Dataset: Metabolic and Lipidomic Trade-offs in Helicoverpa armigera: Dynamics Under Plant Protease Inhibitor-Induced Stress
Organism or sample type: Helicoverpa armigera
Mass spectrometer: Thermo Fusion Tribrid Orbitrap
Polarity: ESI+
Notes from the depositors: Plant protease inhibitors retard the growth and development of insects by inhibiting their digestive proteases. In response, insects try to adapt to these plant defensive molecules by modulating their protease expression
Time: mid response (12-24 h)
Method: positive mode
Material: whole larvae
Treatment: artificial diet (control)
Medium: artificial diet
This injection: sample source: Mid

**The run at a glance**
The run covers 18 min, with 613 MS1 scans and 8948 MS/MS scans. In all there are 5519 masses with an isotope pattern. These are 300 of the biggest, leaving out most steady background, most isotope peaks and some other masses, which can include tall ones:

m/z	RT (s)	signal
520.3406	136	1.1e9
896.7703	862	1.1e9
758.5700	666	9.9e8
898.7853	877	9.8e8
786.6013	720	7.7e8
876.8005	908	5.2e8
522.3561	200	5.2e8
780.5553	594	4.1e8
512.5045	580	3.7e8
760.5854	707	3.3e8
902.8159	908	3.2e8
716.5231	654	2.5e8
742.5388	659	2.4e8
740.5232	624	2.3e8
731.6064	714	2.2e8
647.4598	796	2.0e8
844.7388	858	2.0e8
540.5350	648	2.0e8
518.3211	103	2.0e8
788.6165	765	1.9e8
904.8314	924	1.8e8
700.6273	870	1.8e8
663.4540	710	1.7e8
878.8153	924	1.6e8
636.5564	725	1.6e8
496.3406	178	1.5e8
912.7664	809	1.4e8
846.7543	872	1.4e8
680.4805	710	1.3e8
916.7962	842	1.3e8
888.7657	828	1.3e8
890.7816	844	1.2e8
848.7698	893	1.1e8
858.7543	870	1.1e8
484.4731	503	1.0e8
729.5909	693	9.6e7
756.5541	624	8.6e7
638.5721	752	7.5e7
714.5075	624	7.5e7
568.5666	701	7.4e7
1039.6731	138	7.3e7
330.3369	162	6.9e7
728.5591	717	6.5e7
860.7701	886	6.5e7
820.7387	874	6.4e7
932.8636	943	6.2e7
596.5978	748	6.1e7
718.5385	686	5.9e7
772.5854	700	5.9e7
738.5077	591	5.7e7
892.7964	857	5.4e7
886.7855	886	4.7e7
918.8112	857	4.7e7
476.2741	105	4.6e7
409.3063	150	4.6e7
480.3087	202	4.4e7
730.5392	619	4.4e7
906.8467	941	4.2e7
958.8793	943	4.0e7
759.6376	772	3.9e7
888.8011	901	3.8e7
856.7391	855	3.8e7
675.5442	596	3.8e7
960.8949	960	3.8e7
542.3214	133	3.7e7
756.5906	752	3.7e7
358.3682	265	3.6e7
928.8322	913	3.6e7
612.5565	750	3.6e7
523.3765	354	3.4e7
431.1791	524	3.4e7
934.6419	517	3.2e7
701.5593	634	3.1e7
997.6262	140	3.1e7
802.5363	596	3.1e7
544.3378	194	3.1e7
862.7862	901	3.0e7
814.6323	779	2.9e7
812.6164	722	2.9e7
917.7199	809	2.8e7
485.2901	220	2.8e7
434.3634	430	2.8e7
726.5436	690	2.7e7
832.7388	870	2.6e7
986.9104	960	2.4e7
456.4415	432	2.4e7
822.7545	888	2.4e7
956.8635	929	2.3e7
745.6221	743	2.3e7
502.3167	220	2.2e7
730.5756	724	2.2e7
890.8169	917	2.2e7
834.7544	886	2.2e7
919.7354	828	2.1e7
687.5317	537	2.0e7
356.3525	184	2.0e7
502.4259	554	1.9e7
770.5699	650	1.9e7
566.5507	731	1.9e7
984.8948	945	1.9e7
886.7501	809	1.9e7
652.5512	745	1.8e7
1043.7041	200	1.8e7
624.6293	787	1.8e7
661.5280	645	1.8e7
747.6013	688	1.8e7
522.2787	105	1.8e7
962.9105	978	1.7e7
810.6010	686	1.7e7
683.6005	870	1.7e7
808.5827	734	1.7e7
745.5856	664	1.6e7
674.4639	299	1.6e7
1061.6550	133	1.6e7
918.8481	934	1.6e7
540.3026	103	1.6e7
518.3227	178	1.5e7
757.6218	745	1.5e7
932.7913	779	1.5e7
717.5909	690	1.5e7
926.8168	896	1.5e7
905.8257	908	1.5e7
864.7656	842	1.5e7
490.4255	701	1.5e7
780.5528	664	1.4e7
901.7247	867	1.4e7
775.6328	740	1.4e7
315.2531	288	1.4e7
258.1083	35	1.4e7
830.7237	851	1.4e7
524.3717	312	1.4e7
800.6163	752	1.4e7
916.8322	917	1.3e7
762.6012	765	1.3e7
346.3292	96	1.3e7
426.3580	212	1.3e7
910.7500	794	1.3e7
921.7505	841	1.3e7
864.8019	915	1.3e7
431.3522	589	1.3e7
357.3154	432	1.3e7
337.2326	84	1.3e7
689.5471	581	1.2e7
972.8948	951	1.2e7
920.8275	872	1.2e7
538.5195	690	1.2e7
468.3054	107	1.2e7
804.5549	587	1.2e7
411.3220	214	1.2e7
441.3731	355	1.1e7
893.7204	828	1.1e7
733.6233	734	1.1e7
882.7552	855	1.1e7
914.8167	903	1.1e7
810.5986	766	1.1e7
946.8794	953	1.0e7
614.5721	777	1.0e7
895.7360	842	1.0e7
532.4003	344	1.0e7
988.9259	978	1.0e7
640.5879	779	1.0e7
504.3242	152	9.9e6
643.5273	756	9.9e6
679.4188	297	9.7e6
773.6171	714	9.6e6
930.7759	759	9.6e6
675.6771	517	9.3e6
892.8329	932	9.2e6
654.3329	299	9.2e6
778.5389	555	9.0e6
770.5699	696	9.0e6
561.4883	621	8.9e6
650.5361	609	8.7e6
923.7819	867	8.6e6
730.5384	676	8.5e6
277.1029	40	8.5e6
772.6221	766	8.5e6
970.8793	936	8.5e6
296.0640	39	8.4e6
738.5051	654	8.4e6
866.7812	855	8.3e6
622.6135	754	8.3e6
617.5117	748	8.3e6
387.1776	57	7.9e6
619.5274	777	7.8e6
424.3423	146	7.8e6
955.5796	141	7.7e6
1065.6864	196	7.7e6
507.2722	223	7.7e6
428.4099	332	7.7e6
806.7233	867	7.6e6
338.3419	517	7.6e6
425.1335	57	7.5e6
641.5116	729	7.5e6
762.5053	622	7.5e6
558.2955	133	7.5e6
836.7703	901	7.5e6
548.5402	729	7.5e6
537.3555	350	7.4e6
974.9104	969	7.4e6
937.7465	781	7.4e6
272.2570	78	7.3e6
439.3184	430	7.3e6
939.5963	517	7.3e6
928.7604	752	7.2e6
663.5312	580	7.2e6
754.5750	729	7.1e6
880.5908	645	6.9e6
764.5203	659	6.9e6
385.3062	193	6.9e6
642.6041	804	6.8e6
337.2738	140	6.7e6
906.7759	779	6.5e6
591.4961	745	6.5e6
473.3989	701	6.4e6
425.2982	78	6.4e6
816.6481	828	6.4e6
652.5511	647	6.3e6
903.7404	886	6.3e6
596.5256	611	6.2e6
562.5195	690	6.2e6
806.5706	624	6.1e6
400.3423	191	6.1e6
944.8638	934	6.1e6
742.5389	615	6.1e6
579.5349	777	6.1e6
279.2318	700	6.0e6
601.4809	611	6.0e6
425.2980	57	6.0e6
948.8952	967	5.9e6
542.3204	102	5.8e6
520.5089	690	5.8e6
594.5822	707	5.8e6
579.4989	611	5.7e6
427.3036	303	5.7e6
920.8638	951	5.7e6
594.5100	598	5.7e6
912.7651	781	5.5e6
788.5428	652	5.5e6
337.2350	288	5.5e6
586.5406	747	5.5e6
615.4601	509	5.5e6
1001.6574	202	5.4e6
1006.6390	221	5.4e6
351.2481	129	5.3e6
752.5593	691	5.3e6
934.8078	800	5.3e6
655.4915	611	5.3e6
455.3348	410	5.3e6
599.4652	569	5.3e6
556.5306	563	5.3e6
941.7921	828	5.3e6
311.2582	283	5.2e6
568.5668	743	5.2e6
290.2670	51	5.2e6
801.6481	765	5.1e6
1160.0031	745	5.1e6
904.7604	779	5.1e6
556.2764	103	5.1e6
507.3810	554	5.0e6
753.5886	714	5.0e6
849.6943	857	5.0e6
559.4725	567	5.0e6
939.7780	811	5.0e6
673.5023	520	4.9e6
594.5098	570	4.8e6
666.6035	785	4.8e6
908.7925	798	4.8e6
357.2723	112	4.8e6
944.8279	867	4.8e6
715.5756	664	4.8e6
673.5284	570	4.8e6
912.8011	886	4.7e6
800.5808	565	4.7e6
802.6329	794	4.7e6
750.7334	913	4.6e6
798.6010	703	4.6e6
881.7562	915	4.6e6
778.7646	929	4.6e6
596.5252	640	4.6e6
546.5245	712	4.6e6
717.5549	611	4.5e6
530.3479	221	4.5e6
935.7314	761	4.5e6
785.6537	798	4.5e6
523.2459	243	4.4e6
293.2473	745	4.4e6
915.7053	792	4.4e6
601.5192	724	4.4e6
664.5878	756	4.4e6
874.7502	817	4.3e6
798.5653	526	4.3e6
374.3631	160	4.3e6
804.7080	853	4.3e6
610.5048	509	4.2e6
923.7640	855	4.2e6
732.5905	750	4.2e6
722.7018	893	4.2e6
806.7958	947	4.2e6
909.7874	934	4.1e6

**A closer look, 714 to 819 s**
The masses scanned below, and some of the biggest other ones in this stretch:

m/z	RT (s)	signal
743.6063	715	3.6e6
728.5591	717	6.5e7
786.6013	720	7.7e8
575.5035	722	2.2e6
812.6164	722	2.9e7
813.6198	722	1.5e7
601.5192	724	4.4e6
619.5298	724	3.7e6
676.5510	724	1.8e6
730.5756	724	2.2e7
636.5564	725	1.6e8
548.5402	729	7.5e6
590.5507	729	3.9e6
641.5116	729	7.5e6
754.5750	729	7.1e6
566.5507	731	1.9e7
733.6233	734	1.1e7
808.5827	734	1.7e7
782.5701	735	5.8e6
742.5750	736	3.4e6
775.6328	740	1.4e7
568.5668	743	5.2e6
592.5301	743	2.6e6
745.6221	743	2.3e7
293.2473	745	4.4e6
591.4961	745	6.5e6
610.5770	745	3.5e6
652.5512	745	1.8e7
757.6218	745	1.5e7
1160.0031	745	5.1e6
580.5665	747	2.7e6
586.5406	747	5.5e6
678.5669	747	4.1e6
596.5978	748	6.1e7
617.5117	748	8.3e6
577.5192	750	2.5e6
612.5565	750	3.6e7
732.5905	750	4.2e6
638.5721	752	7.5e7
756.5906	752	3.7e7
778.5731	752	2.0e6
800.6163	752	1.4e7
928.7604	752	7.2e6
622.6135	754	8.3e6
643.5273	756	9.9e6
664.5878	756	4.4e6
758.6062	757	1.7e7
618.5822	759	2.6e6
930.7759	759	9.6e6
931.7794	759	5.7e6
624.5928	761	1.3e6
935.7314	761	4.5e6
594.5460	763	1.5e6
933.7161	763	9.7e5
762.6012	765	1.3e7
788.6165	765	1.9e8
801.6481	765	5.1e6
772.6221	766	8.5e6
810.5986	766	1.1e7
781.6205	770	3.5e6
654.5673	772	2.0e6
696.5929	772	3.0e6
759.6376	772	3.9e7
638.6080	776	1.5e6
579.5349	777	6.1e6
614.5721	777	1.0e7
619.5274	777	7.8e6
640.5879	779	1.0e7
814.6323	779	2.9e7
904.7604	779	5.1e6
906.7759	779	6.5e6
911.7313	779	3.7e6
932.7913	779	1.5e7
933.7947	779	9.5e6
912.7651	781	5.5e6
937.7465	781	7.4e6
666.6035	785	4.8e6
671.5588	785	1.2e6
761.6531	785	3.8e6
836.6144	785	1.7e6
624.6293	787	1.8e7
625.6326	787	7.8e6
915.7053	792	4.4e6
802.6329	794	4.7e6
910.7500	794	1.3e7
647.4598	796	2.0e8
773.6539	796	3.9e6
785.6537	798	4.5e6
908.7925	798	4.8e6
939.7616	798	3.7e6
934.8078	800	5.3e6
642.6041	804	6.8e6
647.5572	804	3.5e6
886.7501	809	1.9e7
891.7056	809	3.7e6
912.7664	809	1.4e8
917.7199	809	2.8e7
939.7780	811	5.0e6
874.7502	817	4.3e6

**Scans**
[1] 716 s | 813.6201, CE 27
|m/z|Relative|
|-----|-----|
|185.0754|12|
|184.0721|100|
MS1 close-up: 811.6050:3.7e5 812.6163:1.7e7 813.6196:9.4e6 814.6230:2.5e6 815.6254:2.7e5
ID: Lipid PC 38:3 (C46H86NO8P, [M+H]+); chains and positions are not fixed. What was isolated is the M+1 isotope of that ion. Confidence 0.91.

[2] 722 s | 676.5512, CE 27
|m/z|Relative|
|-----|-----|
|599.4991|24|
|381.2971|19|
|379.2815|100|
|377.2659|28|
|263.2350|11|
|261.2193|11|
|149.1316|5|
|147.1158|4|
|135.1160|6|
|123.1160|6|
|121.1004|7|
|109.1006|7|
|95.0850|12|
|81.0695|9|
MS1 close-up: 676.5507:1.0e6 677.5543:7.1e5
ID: Assigned ions: 599.4991 C39H67O4+, 379.2815 C23H39O4+, 377.2659 C23H37O4+. Tentative composition C41H74NO6+.

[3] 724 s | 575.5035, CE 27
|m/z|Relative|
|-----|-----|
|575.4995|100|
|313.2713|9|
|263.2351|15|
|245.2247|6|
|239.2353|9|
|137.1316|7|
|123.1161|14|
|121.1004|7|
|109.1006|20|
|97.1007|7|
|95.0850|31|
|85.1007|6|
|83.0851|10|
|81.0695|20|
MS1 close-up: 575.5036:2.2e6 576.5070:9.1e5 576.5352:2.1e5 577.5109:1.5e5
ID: Fragment formulas: 109.1006 C8H13+, 95.0850 C7H11+. Composition C37H67O4+; not identified further. Confidence 0.99. Likely class: Glycerolipids.

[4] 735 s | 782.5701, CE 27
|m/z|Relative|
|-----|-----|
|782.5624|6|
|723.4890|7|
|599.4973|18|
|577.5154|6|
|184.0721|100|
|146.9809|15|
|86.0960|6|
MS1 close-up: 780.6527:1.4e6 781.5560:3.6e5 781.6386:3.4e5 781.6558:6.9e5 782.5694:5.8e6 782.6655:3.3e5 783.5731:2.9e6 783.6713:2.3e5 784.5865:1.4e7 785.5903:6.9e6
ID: Peaks explained: 599.4973 C37H68NaO4+, 146.9809 C2H5NaO4P+. Composition C42H82NNaO8P+; not identified further. Confidence 0.97.

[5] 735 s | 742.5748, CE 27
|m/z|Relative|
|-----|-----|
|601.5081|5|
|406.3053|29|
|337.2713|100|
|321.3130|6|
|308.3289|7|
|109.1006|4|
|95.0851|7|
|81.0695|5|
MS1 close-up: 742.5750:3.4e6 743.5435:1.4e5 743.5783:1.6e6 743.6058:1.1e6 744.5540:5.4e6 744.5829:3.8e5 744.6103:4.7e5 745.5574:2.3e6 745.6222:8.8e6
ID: Fragments: 406.3053 C21H45NO4P+, 337.2713 C21H37O3+, 308.3289 C21H42N+. Composition C42H81NO7P+; not identified further. Confidence 0.99. Likely class: Glycerophospholipids.

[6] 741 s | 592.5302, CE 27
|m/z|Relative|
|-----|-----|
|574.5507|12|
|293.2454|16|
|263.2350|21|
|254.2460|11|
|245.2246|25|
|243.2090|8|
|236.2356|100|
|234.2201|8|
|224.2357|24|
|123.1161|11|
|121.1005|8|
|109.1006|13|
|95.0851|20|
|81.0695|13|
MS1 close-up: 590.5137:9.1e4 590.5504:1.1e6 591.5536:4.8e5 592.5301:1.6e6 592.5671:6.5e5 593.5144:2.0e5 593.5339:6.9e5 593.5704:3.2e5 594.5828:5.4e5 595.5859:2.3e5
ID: Tentative composition C37H70NO4+. Confidence 0.60.

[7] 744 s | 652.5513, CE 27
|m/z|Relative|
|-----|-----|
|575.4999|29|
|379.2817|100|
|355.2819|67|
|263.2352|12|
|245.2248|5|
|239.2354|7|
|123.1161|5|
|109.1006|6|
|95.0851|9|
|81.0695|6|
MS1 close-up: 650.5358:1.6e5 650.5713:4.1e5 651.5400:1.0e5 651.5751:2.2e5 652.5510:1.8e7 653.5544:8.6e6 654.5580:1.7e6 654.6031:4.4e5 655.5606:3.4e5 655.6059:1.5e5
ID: Fragment formulas: 575.4999 C37H67O4+, 379.2817 C23H39O4+, 355.2819 C21H39O4+. Tentative composition C39H74NO6+.

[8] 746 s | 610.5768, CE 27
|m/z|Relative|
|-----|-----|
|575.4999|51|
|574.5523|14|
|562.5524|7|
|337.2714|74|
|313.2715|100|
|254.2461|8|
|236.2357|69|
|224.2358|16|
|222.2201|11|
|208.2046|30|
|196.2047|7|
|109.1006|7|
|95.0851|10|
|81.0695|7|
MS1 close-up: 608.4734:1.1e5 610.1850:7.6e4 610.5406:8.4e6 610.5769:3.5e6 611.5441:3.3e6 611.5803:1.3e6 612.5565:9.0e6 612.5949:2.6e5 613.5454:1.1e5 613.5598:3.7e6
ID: Assigned product ions: 574.5523 C38H72NO2+, 313.2715 C19H37O3+, 236.2357 C16H30N+, 224.2358 C15H30N+, 222.2201 C15H28N+, 208.2046 C14H26N+. Composition C38H76NO4+; not identified further. Confidence 0.91.

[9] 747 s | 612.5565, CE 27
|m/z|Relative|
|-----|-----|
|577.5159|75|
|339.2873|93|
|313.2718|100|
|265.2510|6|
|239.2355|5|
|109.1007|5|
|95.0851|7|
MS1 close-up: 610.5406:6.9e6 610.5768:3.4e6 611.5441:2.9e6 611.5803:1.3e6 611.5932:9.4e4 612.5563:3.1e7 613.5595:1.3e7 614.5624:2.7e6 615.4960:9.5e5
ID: Peaks explained: 577.5159 C37H69O4+, 339.2873 C21H39O3+, 313.2718 C19H37O3+, 265.2510 C18H33O+, 239.2355 C16H31O+, 95.0851 C7H11+. Lipid: DG 16:0_18:1 (C37H70O5, [M+NH4]+).

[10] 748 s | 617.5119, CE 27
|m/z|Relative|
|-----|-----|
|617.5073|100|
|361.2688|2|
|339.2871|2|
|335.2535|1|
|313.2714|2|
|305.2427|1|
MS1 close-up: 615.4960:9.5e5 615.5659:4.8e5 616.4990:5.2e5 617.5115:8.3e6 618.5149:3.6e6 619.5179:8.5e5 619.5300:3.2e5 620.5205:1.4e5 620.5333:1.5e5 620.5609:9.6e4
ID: Comes out with scan 9, and the two masses fit one molecule, C37H70O5, as [M+NH4]+ there and [M+Na]+ here. That would make the ion C37H70NaO5+.

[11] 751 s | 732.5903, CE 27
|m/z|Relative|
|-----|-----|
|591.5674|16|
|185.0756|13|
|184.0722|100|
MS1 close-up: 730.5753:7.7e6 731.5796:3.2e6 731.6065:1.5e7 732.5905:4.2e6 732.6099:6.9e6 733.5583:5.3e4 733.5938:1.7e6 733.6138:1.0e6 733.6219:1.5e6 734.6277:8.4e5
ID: Fragments: 591.5674 C39H75O3+, 184.0722 C5H15NO4P+. Composition C41H83NO7P+; not identified further. Confidence 0.99. Likely class: Glycerophospholipids.

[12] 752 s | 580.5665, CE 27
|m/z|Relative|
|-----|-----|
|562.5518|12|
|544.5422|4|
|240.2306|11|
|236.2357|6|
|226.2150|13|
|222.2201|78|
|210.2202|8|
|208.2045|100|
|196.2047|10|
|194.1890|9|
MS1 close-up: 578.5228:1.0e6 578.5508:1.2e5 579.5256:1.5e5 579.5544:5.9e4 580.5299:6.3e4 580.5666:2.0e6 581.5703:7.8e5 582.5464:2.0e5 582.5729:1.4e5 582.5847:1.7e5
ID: Peaks explained: 222.2201 C15H28N+, 208.2045 C14H26N+. Composition C37H74NO3+; not identified further. Confidence 1.00. Likely class: Sphingolipids.

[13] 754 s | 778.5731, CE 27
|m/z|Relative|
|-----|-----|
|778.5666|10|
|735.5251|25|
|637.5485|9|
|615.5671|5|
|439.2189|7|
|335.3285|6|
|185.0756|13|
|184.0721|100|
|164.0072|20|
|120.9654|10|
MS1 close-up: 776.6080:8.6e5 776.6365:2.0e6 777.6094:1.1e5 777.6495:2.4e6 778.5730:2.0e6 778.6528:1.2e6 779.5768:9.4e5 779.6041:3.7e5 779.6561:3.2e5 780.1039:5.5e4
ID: Composition C43H82NNaO7P+; not identified further. This ion alone may not settle the call. Confidence 0.91.

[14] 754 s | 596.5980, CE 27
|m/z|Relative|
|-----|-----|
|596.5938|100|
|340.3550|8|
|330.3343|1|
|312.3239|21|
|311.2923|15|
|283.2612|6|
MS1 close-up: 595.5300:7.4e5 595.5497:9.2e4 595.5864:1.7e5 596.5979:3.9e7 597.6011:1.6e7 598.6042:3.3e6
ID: Fragments: 340.3550 C22H46NO+, 312.3239 C20H42NO+, 311.2923 C20H39O2+, 283.2612 C18H35O2+. Composition C38H78NO3+; not identified further. Confidence 1.00. Likely class: Fatty Acyls.

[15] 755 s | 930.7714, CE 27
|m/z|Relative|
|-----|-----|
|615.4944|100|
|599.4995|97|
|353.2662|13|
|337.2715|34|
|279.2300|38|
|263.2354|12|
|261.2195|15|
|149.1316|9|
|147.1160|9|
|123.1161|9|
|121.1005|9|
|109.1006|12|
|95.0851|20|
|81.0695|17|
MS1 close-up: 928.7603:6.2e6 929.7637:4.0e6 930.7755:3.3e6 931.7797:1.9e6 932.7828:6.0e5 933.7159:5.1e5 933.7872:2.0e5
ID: Assigned product ions: 615.4944 C39H67O5+, 599.4995 C39H67O4+, 337.2715 C21H37O3+, 279.2300 C18H31O2+. Tentative composition C57H104NO8+.

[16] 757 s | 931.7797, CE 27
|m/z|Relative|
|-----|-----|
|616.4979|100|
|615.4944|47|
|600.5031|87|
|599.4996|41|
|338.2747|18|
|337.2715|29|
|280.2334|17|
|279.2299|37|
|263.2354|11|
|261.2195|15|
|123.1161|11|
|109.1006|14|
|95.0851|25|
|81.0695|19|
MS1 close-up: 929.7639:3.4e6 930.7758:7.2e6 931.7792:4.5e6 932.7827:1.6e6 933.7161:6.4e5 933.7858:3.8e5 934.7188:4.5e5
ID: Composition C57H104NO8+; not identified further. Confidence 0.95. Likely class: Glycerolipids. What was isolated is the M+1 isotope of that ion.

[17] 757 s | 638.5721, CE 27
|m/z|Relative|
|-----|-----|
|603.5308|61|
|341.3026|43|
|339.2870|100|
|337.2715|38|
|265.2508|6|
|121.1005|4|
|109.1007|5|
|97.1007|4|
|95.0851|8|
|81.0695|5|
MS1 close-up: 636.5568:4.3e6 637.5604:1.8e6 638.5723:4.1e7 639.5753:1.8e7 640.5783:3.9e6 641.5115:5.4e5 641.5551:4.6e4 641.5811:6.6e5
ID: Assigned product ions: 603.5308 C39H71O4+, 341.3026 C21H41O3+, 339.2870 C21H39O3+. Fragments are those of a diacylglycerol. Mass fits DG 36:2, C39H72O5, as [M+NH4]+.

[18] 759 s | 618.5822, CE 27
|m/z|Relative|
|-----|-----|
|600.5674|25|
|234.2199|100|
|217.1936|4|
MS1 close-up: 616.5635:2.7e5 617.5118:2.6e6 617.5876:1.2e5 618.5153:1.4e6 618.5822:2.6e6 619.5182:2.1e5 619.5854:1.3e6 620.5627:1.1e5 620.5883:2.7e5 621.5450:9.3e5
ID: Composition C40H76NO3+; not identified further. Confidence 1.00. Likely class: Sphingolipids.

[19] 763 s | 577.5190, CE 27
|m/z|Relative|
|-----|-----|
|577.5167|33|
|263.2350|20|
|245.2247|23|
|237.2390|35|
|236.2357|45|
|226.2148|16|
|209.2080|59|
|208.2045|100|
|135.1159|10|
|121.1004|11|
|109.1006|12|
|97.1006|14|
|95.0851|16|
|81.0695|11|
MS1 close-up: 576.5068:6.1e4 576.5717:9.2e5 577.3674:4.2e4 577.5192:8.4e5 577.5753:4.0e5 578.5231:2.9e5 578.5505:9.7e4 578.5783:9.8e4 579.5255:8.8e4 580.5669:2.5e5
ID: This mass peaks at the same time as that of scan 9, and together they fit one molecule, C37H70O5, as [M+NH4]+ there and [M+H-H2O]+ here. That would make the ion C37H69O4+.

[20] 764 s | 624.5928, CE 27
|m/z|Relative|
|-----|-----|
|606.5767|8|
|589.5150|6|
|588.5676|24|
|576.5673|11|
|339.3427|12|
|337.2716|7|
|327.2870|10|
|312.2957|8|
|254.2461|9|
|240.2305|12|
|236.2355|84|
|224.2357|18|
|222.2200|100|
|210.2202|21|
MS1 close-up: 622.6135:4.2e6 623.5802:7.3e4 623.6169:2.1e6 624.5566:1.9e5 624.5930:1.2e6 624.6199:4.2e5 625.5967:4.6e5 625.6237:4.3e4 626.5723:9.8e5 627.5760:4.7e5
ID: Fragments: 236.2355 C16H30N+, 222.2200 C15H28N+. Composition C39H78NO4+; not identified further. Confidence 0.99.

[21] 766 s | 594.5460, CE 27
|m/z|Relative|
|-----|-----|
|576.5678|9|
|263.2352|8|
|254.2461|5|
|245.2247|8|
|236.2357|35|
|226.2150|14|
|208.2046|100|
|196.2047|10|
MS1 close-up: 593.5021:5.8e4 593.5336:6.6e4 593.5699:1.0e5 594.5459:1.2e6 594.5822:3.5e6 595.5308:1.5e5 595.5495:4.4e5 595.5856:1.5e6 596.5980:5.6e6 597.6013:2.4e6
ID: Fragment formulas: 236.2357 C16H30N+, 226.2150 C14H28NO+, 208.2046 C14H26N+, 196.2047 C13H26N+. Composition C37H72NO4+; not identified further. Confidence 0.99. Likely class: Fatty Acyls.

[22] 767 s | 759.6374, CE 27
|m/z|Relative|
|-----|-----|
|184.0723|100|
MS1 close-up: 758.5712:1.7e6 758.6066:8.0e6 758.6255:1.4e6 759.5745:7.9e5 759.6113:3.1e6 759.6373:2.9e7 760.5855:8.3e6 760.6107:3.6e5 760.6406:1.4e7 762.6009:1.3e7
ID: Ion C43H88N2O6P+, likely [M+H]+ of C43H87N2O6P; structure open. Confidence 0.99. Likely class: Sphingolipids.

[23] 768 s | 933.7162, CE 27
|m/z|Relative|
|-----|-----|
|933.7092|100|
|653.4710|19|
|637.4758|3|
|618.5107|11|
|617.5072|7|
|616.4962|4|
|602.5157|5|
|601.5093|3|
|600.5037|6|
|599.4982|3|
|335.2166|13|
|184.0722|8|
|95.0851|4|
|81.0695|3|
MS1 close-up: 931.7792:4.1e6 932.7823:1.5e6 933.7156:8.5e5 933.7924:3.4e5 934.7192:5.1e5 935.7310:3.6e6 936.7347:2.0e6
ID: By mass alone: 95.0851 C7H11+, 81.0695 C6H9+.

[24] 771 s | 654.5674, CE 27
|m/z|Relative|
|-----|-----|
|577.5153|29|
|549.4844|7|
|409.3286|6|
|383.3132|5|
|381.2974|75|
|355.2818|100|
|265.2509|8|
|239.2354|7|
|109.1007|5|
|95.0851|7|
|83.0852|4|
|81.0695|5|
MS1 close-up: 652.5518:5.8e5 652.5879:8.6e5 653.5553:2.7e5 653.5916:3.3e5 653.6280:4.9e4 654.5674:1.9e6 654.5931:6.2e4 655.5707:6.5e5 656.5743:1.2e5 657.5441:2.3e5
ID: Peaks explained: 577.5153 C37H69O4+, 381.2974 C23H41O4+, 355.2818 C21H39O4+. Ion C39H76NO6+, likely [M+NH4]+ of C39H72O6; structure open. Confidence 0.96. Likely class: Glycerolipids.

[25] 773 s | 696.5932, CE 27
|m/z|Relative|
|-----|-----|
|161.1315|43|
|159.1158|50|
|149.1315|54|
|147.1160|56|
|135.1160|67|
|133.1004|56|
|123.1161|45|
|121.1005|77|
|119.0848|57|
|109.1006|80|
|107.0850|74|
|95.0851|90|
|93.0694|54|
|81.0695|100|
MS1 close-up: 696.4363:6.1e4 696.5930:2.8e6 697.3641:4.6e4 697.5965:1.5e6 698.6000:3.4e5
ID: Fragment formulas: 95.0851 C7H11+, 81.0695 C6H9+. Formula only (level 4): C45H74O4, [M+NH4]+.

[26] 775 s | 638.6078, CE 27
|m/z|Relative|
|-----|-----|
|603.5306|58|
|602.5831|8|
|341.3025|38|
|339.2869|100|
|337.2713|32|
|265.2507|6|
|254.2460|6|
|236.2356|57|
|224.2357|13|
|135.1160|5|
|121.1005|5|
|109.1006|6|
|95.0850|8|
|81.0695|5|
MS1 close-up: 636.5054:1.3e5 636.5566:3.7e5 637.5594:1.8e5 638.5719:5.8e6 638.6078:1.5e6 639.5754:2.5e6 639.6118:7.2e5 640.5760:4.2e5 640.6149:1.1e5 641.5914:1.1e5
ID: Assigned ions: 602.5831 C40H76NO2+, 341.3025 C21H41O3+, 339.2869 C21H39O3+, 337.2713 C21H37O3+, 236.2356 C16H30N+, 224.2357 C15H30N+. Composition C40H80NO4+; not identified further. Confidence 0.98.

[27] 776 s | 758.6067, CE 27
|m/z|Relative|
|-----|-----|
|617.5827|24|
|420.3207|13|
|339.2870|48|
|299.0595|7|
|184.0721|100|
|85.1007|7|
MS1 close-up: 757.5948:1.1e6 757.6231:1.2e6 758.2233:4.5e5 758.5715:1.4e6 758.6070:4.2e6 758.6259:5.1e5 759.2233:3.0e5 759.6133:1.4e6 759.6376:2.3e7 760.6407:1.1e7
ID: Fragment formulas: 339.2870 C21H39O3+, 184.0721 C5H15NO4P+. Composition C43H85NO7P+; not identified further. Confidence 0.98. Likely class: Glycerophospholipids.

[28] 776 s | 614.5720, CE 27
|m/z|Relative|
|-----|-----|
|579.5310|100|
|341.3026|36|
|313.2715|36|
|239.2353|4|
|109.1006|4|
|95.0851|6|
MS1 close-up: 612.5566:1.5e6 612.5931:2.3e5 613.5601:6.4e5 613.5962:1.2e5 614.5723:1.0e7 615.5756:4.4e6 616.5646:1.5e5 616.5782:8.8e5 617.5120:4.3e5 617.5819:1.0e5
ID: Fragments: 579.5310 C37H71O4+, 341.3026 C21H41O3+, 313.2715 C19H37O3+, 95.0851 C7H11+. Level 3: DG 16:0_18:0 | C37H72O5 | [M+NH4]+.

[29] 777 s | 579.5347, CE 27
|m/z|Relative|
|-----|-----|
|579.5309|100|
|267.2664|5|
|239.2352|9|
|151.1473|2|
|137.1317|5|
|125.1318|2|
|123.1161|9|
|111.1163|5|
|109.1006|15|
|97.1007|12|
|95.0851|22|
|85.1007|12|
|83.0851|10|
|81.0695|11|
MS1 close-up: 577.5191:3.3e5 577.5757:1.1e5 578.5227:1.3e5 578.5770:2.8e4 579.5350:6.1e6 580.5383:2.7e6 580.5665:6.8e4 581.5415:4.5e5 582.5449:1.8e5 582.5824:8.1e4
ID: Elutes with scan 28, and the two masses fit one molecule, C37H72O5, as [M+NH4]+ there and [M+H-H2O]+ here. The ion is then C37H71O4+.

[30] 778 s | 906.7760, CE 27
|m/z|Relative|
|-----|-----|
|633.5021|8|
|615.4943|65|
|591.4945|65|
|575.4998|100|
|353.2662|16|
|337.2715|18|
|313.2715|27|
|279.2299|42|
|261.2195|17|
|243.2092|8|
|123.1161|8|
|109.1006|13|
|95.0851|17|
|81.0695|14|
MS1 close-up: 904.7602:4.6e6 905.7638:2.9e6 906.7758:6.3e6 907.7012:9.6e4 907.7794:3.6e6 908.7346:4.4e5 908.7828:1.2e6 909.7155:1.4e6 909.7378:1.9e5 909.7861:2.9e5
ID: Peaks explained: 591.4945 C37H67O5+, 575.4998 C37H67O4+. Tentative composition C55H104NO8+.

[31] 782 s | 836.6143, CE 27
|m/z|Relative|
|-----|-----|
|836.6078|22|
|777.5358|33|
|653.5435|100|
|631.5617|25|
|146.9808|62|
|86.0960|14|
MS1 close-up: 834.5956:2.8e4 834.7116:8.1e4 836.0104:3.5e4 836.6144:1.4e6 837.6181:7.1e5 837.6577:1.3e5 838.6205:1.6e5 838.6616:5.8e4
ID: Neutral losses: C3H9N to 777.5358. Probably PC 38:2, C46H88NO8P, as [M+Na]+. This ion alone may not settle the call. Confidence 0.86.

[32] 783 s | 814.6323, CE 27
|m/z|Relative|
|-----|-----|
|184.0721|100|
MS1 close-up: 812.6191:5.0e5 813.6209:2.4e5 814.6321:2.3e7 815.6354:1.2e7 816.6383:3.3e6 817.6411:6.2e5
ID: Comes out with scan 31, and together they fit one molecule, C46H88NO8P, as [M+Na]+ there and [M+H]+ here. So this ion is probably C46H89NO8P+.

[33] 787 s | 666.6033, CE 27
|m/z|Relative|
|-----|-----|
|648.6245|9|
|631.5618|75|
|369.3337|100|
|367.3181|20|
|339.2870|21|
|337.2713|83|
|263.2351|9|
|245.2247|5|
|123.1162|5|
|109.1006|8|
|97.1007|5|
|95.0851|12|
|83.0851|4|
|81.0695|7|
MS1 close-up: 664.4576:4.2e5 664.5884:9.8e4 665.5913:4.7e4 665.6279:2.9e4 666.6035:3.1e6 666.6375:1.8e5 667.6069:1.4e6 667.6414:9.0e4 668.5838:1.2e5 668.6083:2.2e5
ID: Fragments: 369.3337 C23H45O3+, 337.2713 C21H37O3+. diacylglycerol; DG 18:2_20:0; C41H76O5; [M+NH4]+.

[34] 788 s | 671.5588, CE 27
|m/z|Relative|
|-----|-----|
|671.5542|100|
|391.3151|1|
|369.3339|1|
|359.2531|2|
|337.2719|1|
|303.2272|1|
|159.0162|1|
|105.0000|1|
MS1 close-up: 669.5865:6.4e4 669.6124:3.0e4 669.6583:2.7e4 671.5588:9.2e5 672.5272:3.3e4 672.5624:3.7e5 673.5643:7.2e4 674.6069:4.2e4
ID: Appears at about the same time as scan 33, and together they fit one molecule, C41H76O5, as [M+NH4]+ there and [M+Na]+ here. So this ion is probably C41H76NaO5+.

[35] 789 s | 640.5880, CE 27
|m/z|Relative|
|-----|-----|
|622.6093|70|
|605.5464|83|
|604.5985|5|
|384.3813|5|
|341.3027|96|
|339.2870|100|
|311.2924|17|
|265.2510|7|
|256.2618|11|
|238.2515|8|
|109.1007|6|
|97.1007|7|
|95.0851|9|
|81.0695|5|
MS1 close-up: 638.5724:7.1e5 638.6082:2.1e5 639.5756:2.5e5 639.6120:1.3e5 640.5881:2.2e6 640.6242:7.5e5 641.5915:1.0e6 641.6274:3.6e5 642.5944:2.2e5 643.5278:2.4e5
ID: Fragment formulas: 341.3027 C21H41O3+, 339.2870 C21H39O3+. [M+NH4]+ of DG 18:0_18:1, C39H74O5 (rule-based lipid annotation).

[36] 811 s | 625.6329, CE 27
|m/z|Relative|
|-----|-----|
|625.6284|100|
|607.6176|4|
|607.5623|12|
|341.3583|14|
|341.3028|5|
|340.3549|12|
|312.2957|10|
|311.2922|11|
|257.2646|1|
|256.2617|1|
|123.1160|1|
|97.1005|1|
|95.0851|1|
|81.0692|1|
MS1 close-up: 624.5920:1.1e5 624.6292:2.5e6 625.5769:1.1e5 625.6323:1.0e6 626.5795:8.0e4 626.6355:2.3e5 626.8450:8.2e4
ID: Neutral losses: H2O to 607.6176. Composition C40H82NO3+; not identified further. What was isolated is the M+1 isotope of that ion.

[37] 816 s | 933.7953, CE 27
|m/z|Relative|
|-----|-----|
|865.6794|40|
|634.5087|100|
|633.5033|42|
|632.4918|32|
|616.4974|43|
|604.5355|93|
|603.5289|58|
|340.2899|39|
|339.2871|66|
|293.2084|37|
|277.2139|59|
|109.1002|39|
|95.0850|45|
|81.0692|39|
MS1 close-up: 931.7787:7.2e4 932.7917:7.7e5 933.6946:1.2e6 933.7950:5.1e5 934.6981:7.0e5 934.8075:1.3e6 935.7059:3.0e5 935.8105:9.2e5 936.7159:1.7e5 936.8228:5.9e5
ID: Composition C57H106NO8+; not identified further. What was isolated is the M+1 isotope of that ion. The spectrum may be mixed.

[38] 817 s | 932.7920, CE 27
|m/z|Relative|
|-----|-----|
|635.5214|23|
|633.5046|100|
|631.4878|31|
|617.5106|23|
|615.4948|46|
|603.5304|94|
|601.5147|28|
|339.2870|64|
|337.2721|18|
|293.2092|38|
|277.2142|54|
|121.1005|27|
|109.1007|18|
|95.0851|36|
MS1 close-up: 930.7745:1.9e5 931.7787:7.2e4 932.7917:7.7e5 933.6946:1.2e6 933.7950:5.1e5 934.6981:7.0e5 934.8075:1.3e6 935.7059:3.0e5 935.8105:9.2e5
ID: Assigned product ions: 633.5046 C39H69O6+, 603.5304 C39H71O4+, 339.2870 C21H39O3+. Tentative composition C57H106NO8+.

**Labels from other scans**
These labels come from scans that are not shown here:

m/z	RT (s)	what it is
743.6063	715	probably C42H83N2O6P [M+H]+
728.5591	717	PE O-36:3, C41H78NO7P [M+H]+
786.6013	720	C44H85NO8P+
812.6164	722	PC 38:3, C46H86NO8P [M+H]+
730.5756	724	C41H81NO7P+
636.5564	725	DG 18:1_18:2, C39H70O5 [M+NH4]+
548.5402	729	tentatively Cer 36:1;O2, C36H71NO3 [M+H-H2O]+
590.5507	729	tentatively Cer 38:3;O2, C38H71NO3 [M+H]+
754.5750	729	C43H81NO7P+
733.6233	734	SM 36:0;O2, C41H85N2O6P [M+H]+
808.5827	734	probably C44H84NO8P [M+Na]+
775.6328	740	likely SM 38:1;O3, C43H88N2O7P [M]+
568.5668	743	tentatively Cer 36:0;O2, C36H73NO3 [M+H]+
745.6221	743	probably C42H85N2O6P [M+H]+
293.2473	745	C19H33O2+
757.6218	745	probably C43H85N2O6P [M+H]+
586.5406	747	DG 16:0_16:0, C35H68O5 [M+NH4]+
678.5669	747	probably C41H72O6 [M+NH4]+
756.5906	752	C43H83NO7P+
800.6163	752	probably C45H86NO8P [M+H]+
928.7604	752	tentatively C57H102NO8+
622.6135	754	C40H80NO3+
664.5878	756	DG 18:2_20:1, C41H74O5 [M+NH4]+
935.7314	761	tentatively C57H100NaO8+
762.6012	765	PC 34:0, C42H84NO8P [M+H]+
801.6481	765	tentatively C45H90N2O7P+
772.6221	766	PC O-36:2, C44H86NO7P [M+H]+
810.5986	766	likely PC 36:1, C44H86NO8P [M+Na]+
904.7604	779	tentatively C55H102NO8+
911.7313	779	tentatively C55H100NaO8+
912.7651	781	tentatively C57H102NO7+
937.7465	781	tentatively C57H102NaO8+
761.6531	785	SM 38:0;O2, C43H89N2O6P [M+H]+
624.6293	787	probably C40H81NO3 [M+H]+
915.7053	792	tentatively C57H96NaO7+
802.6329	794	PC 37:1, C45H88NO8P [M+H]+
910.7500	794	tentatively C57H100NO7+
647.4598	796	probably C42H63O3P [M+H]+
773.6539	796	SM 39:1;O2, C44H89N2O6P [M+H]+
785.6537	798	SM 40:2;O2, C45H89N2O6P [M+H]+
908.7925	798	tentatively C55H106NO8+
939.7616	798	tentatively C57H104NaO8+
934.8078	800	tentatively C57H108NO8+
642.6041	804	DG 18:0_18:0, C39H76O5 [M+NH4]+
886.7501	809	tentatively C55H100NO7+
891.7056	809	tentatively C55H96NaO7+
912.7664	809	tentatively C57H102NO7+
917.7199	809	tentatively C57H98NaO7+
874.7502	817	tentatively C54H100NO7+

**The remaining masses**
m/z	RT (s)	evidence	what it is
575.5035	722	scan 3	C37H67O4+
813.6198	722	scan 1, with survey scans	probably an isotope peak of 812.6164
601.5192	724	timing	probably [M+H-H2O]+ of the molecule that gives 636.5564 (DG 18:1_18:2)
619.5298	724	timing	probably [M+H]+ of the molecule that gives 636.5564 (DG 18:1_18:2)
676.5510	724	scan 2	tentatively C41H74NO6+
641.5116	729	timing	probably [M+Na]+ of the molecule that gives 636.5564 (DG 18:1_18:2)
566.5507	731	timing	probably [M+H]+ of the molecule that gives 548.5402 (tentatively Cer 36:1;O2)
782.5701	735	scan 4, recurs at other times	C42H82NNaO8P+ (perhaps background, or a peak's tail)
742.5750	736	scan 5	C42H81NO7P+
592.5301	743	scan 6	tentatively C37H70NO4+
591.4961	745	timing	probably [M+Na]+ of the molecule that gives 586.5406 (DG 16:0_16:0)
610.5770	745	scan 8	C38H76NO4+
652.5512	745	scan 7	tentatively C39H74NO6+
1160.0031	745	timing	probably [2M+Na]+ of the molecule that gives 586.5406 (DG 16:0_16:0)
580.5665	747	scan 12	C37H74NO3+
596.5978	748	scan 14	C38H78NO3+
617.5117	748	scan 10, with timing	probably [M+Na]+ of the molecule that gives 612.5565 (DG 16:0_18:1)
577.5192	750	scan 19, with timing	probably [M+H-H2O]+ of the molecule that gives 612.5565 (DG 16:0_18:1)
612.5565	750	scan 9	DG 16:0_18:1, C37H70O5 [M+NH4]+
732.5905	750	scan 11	C41H83NO7P+
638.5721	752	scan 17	DG 36:2, C39H72O5 [M+NH4]+
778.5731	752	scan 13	probably C43H82NNaO7P+
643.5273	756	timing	probably [M+Na]+ of the molecule that gives 638.5721 (DG 36:2)
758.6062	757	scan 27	C43H85NO7P+
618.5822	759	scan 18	C40H76NO3+
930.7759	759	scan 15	tentatively C57H104NO8+
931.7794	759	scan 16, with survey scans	probably an isotope peak of 930.7759
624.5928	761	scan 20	C39H78NO4+
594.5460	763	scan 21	C37H72NO4+
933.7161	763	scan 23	unassigned
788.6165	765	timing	probably [M+H]+ of the molecule that gives 810.5986 (likely PC 36:1)
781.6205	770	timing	probably [M+Na]+ of the molecule that gives 759.6376 (C43H87N2O6P)
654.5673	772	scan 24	probably C39H72O6 [M+NH4]+
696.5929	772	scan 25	probably C45H74O4 [M+NH4]+
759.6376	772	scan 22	probably C43H87N2O6P [M+H]+
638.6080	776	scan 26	C40H80NO4+
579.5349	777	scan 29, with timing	probably [M+H-H2O]+ of the molecule that gives 614.5721 (DG 16:0_18:0)
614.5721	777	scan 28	DG 16:0_18:0, C37H72O5 [M+NH4]+
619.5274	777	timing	probably [M+Na]+ of the molecule that gives 614.5721 (DG 16:0_18:0)
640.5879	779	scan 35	DG 18:0_18:1, C39H74O5 [M+NH4]+
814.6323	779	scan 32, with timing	probably [M+H]+ of the molecule that gives 836.6144 (likely PC 38:2)
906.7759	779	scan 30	tentatively C55H104NO8+
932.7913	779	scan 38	tentatively C57H106NO8+
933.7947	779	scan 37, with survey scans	probably an isotope peak of 932.7913
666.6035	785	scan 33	DG 18:2_20:0, C41H76O5 [M+NH4]+
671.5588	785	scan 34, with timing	probably [M+Na]+ of the molecule that gives 666.6035 (DG 18:2_20:0)
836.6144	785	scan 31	likely PC 38:2, C46H88NO8P [M+Na]+
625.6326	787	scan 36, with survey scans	probably an isotope peak of 624.6293
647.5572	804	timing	probably [M+Na]+ of the molecule that gives 642.6041 (DG 18:0_18:0)
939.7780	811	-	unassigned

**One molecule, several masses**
- At 725 s, 4 masses probably come from one molecule, DG 18:1_18:2 (C39H70O5): 636.5564 [M+NH4]+, 619.5298 [M+H]+, 641.5116 [M+Na]+ and 601.5192 [M+H-H2O]+.
- At 729 s, 2 masses probably come from one molecule, tentatively Cer 36:1;O2 (C36H71NO3): 548.5402 [M+H-H2O]+ and 566.5507 [M+H]+.
- At 747 s, 3 masses probably come from one molecule, DG 16:0_16:0 (C35H68O5): 586.5406 [M+NH4]+, 591.4961 [M+Na]+ and 1160.0031 [2M+Na]+.
- At 750 s, 3 masses probably come from one molecule, DG 16:0_18:1 (C37H70O5): 612.5565 [M+NH4]+, 617.5117 [M+Na]+ and 577.5192 [M+H-H2O]+.
- At 752 s, 2 masses probably come from one molecule, DG 36:2 (C39H72O5): 638.5721 [M+NH4]+ and 643.5273 [M+Na]+.
- At 766 s, 2 masses probably come from one molecule, likely PC 36:1 (C44H86NO8P): 810.5986 [M+Na]+ and 788.6165 [M+H]+.
- At 772 s, 2 masses probably come from one molecule, C43H87N2O6P: 759.6376 [M+H]+ and 781.6205 [M+Na]+.
- At 777 s, 3 masses probably come from one molecule, DG 16:0_18:0 (C37H72O5): 614.5721 [M+NH4]+, 619.5274 [M+Na]+ and 579.5349 [M+H-H2O]+.
- At 785 s, 2 masses probably come from one molecule, DG 18:2_20:0 (C41H76O5): 666.6035 [M+NH4]+ and 671.5588 [M+Na]+.
- At 785 s, 2 masses probably come from one molecule, likely PC 38:2 (C46H88NO8P): 836.6144 [M+Na]+ and 814.6323 [M+H]+.
- At 804 s, 2 masses probably come from one molecule, DG 18:0_18:0 (C39H76O5): 642.6041 [M+NH4]+ and 647.5572 [M+Na]+.